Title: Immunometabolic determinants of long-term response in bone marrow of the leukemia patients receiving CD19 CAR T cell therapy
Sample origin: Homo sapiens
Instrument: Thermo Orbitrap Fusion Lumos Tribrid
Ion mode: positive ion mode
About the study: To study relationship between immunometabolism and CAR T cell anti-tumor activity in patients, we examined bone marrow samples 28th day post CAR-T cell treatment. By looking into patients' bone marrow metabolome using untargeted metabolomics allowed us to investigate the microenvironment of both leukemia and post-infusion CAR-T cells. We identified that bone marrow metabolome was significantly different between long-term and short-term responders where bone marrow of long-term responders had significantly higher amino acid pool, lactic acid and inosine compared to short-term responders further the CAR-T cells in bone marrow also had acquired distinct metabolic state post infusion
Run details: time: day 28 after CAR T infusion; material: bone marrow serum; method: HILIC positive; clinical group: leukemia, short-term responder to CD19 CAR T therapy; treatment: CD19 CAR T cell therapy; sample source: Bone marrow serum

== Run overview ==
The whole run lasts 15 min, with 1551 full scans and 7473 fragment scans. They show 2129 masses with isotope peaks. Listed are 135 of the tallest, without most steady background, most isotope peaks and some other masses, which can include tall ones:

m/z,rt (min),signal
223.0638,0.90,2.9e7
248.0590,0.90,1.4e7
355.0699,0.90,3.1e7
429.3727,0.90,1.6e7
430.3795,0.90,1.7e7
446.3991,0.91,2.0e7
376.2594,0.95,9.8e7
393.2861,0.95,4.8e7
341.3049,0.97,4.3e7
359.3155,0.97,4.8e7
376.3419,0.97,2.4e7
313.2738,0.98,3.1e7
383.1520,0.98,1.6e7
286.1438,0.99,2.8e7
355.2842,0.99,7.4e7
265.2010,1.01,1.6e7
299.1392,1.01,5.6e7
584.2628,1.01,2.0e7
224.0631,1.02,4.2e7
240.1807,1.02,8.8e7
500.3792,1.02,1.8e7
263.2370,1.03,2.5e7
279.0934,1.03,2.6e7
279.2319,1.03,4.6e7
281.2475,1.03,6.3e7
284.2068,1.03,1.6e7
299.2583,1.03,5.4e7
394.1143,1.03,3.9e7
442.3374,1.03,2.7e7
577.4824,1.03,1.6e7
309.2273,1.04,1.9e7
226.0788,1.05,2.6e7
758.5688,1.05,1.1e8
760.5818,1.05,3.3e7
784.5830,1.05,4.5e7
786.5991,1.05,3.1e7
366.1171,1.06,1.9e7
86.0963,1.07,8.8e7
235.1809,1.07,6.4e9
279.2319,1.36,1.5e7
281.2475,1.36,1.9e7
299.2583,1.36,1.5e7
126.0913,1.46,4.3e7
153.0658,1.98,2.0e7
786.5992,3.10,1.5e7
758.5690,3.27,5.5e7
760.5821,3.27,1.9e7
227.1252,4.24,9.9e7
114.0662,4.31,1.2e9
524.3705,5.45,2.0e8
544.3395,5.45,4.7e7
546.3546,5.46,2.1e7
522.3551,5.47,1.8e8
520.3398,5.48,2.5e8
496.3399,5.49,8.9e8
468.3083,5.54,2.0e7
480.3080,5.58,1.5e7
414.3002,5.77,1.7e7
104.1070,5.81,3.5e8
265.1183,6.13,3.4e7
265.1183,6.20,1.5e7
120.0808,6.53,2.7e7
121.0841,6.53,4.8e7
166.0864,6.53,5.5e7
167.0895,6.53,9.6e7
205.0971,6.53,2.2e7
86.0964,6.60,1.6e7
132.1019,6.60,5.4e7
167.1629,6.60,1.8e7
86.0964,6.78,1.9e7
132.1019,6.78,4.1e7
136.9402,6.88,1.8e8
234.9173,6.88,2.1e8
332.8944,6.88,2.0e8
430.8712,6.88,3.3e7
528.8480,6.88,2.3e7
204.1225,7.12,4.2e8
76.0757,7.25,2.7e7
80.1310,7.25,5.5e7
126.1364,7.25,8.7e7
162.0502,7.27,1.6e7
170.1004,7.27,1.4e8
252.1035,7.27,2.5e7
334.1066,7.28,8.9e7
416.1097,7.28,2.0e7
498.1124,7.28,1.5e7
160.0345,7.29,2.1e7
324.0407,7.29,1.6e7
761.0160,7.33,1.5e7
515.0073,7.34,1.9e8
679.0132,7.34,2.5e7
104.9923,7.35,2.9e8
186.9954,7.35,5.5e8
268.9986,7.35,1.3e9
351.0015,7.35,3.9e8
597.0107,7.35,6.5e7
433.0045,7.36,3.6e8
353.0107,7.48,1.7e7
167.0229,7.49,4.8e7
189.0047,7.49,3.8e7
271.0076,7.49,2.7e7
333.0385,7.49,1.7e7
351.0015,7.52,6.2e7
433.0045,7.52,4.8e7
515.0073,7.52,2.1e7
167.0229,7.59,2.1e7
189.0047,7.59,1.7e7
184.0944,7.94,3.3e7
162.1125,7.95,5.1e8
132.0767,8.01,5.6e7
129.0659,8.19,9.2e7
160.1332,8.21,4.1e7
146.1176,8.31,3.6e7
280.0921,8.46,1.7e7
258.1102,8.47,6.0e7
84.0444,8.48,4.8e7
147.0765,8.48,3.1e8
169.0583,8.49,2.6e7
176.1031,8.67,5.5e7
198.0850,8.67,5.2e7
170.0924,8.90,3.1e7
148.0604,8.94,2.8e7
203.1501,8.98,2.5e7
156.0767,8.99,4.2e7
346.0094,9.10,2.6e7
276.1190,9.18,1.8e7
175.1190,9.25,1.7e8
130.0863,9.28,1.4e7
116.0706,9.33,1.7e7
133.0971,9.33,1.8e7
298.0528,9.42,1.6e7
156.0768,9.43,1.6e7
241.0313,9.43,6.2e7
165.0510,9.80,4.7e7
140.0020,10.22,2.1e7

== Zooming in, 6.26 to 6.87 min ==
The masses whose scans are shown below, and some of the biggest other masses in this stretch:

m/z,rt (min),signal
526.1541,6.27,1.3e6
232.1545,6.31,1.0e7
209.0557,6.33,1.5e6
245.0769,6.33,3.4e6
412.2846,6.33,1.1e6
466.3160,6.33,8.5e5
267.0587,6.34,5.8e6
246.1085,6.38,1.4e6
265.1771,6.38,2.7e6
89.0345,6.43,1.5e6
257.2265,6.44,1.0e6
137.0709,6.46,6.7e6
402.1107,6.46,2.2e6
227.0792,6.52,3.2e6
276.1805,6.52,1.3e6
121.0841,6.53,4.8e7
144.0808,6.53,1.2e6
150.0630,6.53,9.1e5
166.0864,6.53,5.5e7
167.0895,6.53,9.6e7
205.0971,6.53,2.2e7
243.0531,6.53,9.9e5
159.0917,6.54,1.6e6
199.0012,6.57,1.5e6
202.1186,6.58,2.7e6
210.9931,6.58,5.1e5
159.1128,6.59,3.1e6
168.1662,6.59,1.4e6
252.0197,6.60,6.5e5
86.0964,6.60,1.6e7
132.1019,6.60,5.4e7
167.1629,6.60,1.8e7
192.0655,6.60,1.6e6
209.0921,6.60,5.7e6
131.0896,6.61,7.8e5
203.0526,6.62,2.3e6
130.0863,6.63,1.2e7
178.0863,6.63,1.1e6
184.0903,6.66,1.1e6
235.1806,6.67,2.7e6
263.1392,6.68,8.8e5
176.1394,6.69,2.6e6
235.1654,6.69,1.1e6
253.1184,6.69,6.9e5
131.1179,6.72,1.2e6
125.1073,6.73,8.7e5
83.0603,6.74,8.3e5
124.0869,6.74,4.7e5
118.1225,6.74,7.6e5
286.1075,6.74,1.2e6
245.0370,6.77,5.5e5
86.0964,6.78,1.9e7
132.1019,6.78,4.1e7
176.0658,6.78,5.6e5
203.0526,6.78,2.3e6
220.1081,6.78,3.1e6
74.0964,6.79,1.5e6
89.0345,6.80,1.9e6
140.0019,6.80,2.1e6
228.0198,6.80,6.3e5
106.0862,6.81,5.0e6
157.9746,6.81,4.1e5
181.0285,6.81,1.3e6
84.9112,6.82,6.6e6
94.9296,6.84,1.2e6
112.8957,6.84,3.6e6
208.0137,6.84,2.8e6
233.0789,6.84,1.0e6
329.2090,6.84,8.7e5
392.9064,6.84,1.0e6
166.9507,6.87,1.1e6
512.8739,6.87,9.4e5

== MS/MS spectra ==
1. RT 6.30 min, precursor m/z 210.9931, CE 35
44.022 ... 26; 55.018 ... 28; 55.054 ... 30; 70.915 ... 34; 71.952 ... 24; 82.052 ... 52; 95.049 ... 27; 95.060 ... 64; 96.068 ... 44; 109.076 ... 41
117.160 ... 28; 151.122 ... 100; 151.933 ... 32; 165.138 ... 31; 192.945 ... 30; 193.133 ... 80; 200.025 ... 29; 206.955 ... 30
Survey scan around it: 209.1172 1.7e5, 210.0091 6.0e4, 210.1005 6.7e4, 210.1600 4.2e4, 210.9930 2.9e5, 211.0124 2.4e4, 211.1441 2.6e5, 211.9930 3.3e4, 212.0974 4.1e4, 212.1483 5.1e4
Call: Unassigned. The spectrum may be mixed.

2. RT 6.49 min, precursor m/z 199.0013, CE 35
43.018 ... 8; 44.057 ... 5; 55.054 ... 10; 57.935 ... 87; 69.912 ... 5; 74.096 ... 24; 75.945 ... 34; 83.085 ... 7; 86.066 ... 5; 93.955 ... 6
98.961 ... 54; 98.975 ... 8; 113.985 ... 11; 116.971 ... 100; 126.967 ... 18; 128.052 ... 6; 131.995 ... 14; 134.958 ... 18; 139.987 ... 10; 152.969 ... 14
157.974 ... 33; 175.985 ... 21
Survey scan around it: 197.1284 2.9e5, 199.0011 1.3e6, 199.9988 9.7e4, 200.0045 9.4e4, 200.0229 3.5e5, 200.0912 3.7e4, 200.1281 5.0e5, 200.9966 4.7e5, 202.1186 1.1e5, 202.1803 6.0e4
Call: Likely inorganic or metal-containing ion. Confidence 0.80.

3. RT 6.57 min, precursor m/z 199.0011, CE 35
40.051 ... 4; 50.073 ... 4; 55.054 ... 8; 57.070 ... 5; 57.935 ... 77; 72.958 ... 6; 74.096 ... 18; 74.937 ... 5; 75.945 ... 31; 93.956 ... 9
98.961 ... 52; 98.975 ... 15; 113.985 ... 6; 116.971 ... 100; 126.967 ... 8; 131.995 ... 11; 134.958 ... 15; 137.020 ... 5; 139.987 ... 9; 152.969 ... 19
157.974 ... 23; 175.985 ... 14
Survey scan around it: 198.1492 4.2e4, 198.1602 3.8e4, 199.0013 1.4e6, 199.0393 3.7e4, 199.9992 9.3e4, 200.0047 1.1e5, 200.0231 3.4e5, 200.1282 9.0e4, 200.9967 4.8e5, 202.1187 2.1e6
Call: Likely inorganic or metal-containing ion. Confidence 0.80.

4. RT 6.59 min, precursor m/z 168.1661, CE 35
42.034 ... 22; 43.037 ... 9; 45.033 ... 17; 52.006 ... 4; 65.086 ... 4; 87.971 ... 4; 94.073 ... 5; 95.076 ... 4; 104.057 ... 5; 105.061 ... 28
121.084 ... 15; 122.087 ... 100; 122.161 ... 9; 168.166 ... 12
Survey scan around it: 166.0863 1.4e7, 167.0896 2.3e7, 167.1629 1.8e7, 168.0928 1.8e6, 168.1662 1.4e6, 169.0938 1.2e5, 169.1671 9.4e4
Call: Unknown. The spectrum may be mixed.

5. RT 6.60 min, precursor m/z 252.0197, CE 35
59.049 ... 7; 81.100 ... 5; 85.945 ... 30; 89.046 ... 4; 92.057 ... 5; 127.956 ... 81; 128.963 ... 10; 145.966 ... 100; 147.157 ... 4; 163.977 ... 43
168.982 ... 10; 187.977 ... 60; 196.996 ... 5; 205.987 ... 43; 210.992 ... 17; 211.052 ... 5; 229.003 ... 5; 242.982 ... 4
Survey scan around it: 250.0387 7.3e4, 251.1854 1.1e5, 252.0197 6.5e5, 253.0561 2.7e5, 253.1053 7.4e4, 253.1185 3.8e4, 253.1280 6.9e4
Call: Likely inorganic or metal-containing ion. Confidence 0.80.

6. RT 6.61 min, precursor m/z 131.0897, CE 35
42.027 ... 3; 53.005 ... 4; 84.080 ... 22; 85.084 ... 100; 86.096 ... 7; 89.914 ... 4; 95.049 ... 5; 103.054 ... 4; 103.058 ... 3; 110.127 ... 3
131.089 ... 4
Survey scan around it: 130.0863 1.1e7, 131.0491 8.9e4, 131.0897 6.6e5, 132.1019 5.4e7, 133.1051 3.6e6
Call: Composition C6H12NO2+; not identified further. What was isolated is the M+1 isotope of that ion.

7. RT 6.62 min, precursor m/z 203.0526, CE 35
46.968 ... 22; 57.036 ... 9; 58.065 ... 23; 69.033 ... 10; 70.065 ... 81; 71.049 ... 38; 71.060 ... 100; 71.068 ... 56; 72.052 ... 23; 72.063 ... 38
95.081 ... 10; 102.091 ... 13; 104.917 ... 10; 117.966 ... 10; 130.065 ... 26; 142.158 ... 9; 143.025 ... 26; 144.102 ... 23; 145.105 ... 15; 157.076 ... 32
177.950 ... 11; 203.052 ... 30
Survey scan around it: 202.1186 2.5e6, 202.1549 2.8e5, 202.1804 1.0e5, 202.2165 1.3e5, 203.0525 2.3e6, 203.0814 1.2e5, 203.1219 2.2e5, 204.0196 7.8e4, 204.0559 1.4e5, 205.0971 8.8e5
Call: By mass alone: 157.076 C10H9N2+, 130.065 C9H8N+, 71.060 C3H7N2+, 71.049 C4H7O+.

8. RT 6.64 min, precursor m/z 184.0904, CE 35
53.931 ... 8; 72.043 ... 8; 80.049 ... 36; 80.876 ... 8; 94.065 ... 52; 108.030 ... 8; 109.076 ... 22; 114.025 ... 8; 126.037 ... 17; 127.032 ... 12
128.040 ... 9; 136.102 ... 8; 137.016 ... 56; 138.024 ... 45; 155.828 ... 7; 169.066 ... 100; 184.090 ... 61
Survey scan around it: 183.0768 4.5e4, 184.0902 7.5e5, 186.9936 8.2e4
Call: Likely formula C8H13N3S ([M+H]+, ion C8H14N3S+). Confidence 0.71.
Assigned peaks: 80.049 = C5H6N+; 94.065 = C6H8N+ (loss of C2H6N2S); 109.076 = C6H9N2+ (loss of C2H5NS); 126.037 = C6H8NS+ (loss of C2H6N2); 127.032 = C5H7N2S+ (loss of C3H7N); 138.024 = C6H6N2S+•; 169.066 = C7H11N3S+•; 184.090 = C8H14N3S+ precursor

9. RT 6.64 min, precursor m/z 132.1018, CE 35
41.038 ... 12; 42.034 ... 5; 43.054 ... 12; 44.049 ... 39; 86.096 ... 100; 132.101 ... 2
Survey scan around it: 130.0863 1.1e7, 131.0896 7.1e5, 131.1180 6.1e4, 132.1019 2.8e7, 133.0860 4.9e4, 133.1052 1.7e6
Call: Likely Leucine, CC(C)CC(N)C(=O)O or a close isomer (C6H13NO2, [M+H]+). Confidence 0.77. Likely class: Carboxylic acids and derivatives.
Candidates for C6H13NO2 [M+H]+, with the chance of each: Leucine, CC(C)CC(N)C(=O)O: 0.41; not listed: 0.59
Assigned peaks: 41.038 = C3H5+ (loss of C3H9NO2); 42.034 = C2H4N+ (loss of C4H10O2); 43.054 = C3H7+ (loss of C3H7NO2); 44.049 = C2H6N+ (loss of C4H8O2); 86.096 = C5H12N+ (loss of CH2O2); 132.101 = C6H14NO2+ precursor

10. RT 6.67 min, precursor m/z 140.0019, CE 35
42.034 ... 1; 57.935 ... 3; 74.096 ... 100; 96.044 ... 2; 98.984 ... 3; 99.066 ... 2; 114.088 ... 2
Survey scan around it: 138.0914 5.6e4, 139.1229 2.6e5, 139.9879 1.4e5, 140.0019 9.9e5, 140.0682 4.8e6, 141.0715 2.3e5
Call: Likely inorganic or metal-containing ion. A better scan would help confirm this. Confidence 0.78. The spectrum may be mixed.

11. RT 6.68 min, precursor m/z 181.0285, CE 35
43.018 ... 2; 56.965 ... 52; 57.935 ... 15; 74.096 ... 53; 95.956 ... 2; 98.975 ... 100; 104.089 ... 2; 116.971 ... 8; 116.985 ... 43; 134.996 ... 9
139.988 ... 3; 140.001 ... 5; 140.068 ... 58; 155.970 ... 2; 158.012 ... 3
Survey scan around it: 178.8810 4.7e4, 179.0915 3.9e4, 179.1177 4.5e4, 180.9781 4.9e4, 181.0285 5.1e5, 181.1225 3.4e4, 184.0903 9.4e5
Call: Likely inorganic or metal-containing ion. Confidence 0.80.

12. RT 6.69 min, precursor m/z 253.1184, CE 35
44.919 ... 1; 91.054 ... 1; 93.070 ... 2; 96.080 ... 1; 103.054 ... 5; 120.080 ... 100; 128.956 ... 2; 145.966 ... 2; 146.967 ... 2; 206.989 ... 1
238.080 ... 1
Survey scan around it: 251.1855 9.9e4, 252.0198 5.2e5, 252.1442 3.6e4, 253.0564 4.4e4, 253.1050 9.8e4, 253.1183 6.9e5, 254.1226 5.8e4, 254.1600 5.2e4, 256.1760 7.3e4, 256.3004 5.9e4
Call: [M+H]+ of C12H16N2O4; a weak lead is H-Phe-Ser-OH, NC(Cc1ccccc1)C(=O)NC(CO)C(=O)O or something close to it. Confidence 0.52. Likely class: Carboxylic acids and derivatives.
Candidates for C12H16N2O4 [M+H]+, with the chance of each: H-Phe-Ser-OH, NC(Cc1ccccc1)C(=O)NC(CO)C(=O)O: 0.45; not listed: 0.55
Assigned peaks: 103.054 = C8H7+; 120.080 = C8H10N+

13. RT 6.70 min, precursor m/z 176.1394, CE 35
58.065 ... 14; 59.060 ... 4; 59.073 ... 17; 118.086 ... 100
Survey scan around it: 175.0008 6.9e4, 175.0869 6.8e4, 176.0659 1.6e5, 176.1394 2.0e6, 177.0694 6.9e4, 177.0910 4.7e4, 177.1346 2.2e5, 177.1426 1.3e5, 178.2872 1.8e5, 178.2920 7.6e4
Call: Ion formula probably C7H18N3O2+. Confidence 0.84.
Assigned peaks: 58.065 = C3H8N+; 59.060 = C2H7N2+; 118.086 = C5H12NO2+ (loss of C2H6N2)

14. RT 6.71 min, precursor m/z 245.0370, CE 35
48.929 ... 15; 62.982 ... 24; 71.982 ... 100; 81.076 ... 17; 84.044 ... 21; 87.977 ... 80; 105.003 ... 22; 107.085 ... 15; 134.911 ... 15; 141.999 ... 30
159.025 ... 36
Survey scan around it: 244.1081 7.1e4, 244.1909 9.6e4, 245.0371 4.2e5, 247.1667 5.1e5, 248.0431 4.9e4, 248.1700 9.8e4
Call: No annotation.

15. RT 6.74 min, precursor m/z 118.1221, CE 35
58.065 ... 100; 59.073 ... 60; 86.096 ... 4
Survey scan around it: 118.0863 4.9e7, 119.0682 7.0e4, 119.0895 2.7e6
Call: Likely formula C6H15NO ([M+H]+, ion C6H16NO+). Confidence 0.79. The spectrum may be mixed.
Candidates for C6H16NO [M]+, with the chance of each: 2-methylcholine, CC(O)C[N+](C)(C)C: 0.12; 3-hydroxypropyl(trimethyl)azanium, C[N+](C)(C)CCCO: 0.04; not listed: 0.84
Assigned peaks: 58.065 = C3H8N+ (loss of C3H8O); 86.096 = C5H12N+ (loss of CH4O)

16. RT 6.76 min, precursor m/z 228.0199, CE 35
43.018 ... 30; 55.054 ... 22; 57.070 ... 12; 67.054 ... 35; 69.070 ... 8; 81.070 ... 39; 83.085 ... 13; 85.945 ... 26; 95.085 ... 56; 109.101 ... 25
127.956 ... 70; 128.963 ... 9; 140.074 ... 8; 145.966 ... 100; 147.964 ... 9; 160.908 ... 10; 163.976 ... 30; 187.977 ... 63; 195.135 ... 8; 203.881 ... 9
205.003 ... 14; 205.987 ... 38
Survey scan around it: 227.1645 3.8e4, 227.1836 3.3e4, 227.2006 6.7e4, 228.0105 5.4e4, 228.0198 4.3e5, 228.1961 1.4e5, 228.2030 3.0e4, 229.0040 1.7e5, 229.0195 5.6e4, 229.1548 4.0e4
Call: Unknown.

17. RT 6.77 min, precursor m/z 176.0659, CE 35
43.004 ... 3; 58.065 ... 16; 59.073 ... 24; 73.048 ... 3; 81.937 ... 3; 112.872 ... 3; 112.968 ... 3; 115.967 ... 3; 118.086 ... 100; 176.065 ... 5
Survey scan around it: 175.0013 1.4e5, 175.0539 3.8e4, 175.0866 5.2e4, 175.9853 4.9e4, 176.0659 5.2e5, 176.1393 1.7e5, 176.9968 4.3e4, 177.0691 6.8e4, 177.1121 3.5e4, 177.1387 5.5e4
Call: No confident match or formula.

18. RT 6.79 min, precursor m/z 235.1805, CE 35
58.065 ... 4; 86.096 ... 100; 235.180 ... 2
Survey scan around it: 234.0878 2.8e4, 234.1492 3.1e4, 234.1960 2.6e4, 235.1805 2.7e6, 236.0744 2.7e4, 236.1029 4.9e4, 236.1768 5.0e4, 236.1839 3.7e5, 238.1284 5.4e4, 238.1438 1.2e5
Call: Likely formula C14H22N2O ([M+H]+, ion C14H23N2O+). Confidence 0.99.
Assigned peaks: 58.065 = C3H8N+; 86.096 = C5H12N+; 235.180 = C14H23N2O+ precursor

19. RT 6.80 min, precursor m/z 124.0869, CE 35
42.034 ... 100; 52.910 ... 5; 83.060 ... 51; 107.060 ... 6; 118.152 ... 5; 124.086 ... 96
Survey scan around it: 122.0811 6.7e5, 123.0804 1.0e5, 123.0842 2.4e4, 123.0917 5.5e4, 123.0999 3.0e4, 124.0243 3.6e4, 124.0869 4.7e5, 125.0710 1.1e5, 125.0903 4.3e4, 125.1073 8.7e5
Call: Composition C6H10N3+; not identified further. Confidence 1.00.
Assigned peaks: 42.034 = C2H4N+ (loss of C4H6N2); 83.060 = C4H7N2+ (loss of C2H3N); 107.060 = C6H7N2+ (loss of NH3); 124.086 = C6H10N3+ precursor

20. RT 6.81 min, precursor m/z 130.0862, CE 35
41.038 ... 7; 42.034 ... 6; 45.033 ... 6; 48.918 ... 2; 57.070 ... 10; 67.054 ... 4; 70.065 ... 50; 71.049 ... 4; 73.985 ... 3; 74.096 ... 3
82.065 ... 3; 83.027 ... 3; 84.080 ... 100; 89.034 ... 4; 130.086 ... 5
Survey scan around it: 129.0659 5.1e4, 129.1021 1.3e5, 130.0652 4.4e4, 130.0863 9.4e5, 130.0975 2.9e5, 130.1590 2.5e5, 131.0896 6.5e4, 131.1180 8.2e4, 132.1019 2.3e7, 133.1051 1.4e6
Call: Likely formula C6H11NO2 ([M+H]+, ion C6H12NO2+). Confidence 0.93. Likely class: Carboxylic acids and derivatives.
Candidates for C6H11NO2 [M+H]+, with the chance of each: Pipecolic acid, O=C(O)C1CCCCN1: 0.37; not listed: 0.63
Assigned peaks: 41.038 = C3H5+ (loss of C3H7NO2); 42.034 = C2H4N+ (loss of C4H8O2); 45.033 = C2H5O+ (loss of C4H7NO); 57.070 = C4H9+ (loss of C2H3NO2); 67.054 = C5H7+ (loss of CH5NO2); 70.065 = C4H8N+ (loss of C2H4O2); 84.080 = C5H10N+ (loss of CH2O2); 130.086 = C6H12NO2+ precursor

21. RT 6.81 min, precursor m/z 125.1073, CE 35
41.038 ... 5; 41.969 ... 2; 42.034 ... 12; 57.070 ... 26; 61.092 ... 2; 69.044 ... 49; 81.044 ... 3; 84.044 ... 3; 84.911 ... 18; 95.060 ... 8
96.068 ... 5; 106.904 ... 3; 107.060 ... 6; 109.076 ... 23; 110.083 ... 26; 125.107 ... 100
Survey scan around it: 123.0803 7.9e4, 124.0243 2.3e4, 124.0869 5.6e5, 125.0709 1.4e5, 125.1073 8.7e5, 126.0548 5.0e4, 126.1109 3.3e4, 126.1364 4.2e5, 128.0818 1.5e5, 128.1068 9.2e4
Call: Composition C7H13N2+; not identified further. Confidence 1.00. Likely class: Azoles.
Assigned peaks: 41.038 = C3H5+ (loss of C4H8N2); 42.034 = C2H4N+ (loss of C5H9N); 57.070 = C4H9+ (loss of C3H4N2); 69.044 = C3H5N2+ (loss of C4H8); 81.044 = C4H5N2+ (loss of C3H8); 95.060 = C5H7N2+ (loss of C2H6); 109.076 = C6H9N2+ (loss of CH4); 125.107 = C7H13N2+ precursor

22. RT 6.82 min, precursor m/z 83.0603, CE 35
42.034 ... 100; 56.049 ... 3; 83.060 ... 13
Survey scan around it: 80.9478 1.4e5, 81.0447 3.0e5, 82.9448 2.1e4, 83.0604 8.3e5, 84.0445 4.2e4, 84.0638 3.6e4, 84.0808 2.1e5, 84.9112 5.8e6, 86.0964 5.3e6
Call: Composition C4H7N2+; not identified further. Confidence 0.99.
Assigned peaks: 42.034 = C2H4N+ (loss of C2H3N); 83.060 = C4H7N2+ precursor

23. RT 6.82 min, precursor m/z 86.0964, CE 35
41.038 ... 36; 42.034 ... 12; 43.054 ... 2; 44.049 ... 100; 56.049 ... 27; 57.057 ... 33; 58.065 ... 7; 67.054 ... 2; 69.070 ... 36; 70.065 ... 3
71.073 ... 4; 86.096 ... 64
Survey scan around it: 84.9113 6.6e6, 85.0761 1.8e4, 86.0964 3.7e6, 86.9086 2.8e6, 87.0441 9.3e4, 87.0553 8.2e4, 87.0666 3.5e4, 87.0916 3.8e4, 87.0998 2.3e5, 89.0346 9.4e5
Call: Composition C5H12N+; not identified further. May be an in-source fragment. Confidence 1.00.
Assigned peaks: 41.038 = C3H5+ (loss of C2H7N); 42.034 = C2H4N+ (loss of C3H8); 44.049 = C2H6N+ (loss of C3H6); 56.049 = C3H6N+ (loss of C2H6); 58.065 = C3H8N+ (loss of C2H4); 69.070 = C5H9+ (loss of NH3); 86.096 = C5H12N+ precursor

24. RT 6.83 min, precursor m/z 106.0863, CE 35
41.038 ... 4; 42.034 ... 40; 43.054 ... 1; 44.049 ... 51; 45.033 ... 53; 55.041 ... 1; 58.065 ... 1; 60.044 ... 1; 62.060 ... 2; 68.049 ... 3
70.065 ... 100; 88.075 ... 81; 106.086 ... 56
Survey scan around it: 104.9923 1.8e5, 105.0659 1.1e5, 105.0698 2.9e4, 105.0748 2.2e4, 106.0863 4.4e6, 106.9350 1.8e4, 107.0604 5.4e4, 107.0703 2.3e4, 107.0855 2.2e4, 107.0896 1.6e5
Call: Neutral formula C4H11NO2 ([M+H]+); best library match Diethanolamine, SMILES OCCNCCO. Class: Organic nitrogen compounds > Organonitrogen compounds.
Assigned peaks: 41.038 = C3H5+; 42.034 = C2H4N+; 43.054 = C3H7+ (loss of CH5NO2); 44.049 = C2H6N+ (loss of C2H6O2); 45.033 = C2H5O+ (loss of C2H7NO); 62.060 = C2H8NO+ (loss of C2H4O); 70.065 = C4H8N+ (loss of 2 H2O); 88.075 = C4H10NO+ (loss of H2O); 106.086 = C4H12NO2+ precursor

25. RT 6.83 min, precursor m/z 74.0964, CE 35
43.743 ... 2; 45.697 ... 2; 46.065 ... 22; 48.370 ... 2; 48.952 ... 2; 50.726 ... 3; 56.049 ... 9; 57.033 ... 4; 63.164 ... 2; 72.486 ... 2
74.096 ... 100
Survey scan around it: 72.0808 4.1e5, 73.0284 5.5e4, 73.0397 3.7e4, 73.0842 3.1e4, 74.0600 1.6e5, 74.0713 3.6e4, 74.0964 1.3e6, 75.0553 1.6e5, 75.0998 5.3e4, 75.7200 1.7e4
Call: Composition C4H12N+; not identified further.

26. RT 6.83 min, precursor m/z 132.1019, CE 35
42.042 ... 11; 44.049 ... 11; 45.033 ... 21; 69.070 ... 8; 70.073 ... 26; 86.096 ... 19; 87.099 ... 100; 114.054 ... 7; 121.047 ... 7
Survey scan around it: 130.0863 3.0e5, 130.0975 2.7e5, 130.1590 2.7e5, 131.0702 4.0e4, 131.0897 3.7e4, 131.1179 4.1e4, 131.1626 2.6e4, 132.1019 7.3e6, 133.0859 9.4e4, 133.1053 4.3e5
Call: Composition C6H14NO2+; not identified further. Some main peaks are unassigned, so the spectrum may be mixed.

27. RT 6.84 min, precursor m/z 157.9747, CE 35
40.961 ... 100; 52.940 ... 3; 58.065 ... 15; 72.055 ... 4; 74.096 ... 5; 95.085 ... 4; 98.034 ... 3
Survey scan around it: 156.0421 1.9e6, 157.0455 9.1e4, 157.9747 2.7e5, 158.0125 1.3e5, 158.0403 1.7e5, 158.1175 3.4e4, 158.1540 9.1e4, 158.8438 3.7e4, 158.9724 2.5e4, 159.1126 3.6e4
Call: No confident match or formula. The spectrum may be mixed.

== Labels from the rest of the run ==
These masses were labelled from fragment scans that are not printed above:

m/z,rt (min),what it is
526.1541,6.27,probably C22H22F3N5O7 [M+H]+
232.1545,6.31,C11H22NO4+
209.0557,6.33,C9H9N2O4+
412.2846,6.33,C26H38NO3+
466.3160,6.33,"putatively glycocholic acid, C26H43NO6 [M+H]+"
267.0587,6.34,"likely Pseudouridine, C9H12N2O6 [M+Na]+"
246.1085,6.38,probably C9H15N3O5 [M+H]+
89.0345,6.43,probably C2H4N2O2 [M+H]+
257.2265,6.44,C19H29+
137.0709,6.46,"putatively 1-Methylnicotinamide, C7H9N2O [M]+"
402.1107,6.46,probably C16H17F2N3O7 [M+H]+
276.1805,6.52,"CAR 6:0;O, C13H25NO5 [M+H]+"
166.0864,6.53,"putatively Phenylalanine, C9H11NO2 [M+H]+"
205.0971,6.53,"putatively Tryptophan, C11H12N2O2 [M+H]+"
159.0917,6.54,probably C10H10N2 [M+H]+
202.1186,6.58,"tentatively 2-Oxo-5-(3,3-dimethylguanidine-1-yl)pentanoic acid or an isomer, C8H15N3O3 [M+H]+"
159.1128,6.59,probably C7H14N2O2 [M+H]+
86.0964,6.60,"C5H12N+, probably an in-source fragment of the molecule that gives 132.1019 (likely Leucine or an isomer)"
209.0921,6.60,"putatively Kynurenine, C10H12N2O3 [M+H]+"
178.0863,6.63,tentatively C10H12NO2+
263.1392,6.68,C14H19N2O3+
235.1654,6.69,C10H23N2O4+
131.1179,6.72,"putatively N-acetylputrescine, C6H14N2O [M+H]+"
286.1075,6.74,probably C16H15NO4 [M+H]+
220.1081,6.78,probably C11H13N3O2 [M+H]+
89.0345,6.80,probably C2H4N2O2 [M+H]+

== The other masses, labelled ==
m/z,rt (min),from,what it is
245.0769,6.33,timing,probably [M+H]+ of the molecule that gives 267.0587 (likely Pseudouridine)
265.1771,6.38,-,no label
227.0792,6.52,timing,probably [M+Na]+ of the molecule that gives 205.0971 (putatively Tryptophan)
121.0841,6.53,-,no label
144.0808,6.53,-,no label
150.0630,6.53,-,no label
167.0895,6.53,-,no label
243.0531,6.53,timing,probably [M+K]+ of the molecule that gives 205.0971 (putatively Tryptophan)
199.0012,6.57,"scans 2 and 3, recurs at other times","probably an inorganic or metal-containing ion (perhaps background, or a peak's tail)"
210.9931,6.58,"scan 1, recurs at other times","no label (perhaps background, or a peak's tail)"
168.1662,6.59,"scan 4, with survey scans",probably an isotope peak of 167.1629
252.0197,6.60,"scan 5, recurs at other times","probably an inorganic or metal-containing ion (perhaps background, or a peak's tail)"
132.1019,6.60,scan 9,"likely Leucine or an isomer, C6H13NO2 [M+H]+"
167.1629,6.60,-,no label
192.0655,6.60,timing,probably [M+H-NH3]+ of the molecule that gives 209.0921 (putatively Kynurenine)
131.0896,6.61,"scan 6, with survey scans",probably an isotope peak of 130.0863
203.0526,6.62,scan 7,no label
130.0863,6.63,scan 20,probably C6H11NO2 [M+H]+
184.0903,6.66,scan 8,probably C8H13N3S [M+H]+
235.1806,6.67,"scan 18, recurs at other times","probably C14H22N2O [M+H]+ (perhaps background, or a peak's tail)"
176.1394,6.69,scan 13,tentatively C7H18N3O2+
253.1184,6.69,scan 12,"tentatively H-Phe-Ser-OH or an isomer, C12H16N2O4 [M+H]+"
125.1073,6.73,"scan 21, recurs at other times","C7H13N2+ (perhaps background, or a peak's tail)"
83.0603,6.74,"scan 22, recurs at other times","C4H7N2+ (perhaps background, or a peak's tail)"
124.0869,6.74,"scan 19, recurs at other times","C6H10N3+ (perhaps background, or a peak's tail)"
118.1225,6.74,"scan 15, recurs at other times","probably C6H15NO [M+H]+ (the spectrum may be mixed) (perhaps background, or a peak's tail)"
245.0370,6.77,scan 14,no label
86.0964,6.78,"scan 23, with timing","C5H12N+, probably an in-source fragment of the molecule that gives 132.1019 (C6H14NO2+)"
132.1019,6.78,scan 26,probably C6H14NO2+ (the spectrum may be mixed)
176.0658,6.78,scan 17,no label
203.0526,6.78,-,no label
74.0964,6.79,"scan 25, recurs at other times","probably C4H12N+ (perhaps background, or a peak's tail)"
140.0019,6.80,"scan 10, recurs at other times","probably an inorganic or metal-containing ion (perhaps background, or a peak's tail)"
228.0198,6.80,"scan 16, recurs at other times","no label (perhaps background, or a peak's tail)"
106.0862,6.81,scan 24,"putatively Diethanolamine, C4H11NO2 [M+H]+, usually a lab contaminant"
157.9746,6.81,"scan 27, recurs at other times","no label (perhaps background, or a peak's tail)"
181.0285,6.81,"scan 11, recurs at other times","probably an inorganic or metal-containing ion (perhaps background, or a peak's tail)"
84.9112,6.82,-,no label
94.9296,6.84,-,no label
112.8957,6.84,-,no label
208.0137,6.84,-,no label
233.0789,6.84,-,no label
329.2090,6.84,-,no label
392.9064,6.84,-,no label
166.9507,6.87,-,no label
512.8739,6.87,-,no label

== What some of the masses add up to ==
- At 6.34 min, 2 masses probably come from one molecule, likely Pseudouridine (C9H12N2O6): 267.0587 [M+Na]+ and 245.0769 [M+H]+.
- At 6.53 min, 3 masses probably come from one molecule, putatively Tryptophan (C11H12N2O2): 205.0971 [M+H]+, 227.0792 [M+Na]+ and 243.0531 [M+K]+.
- At 6.60 min, 2 masses probably come from one molecule, likely Leucine or an isomer (C6H13NO2): 132.1019 [M+H]+ and 86.0964 fragment.
- At 6.60 min, 2 masses probably come from one molecule, putatively Kynurenine (C10H12N2O3): 209.0921 [M+H]+ and 192.0655 [M+H-NH3]+.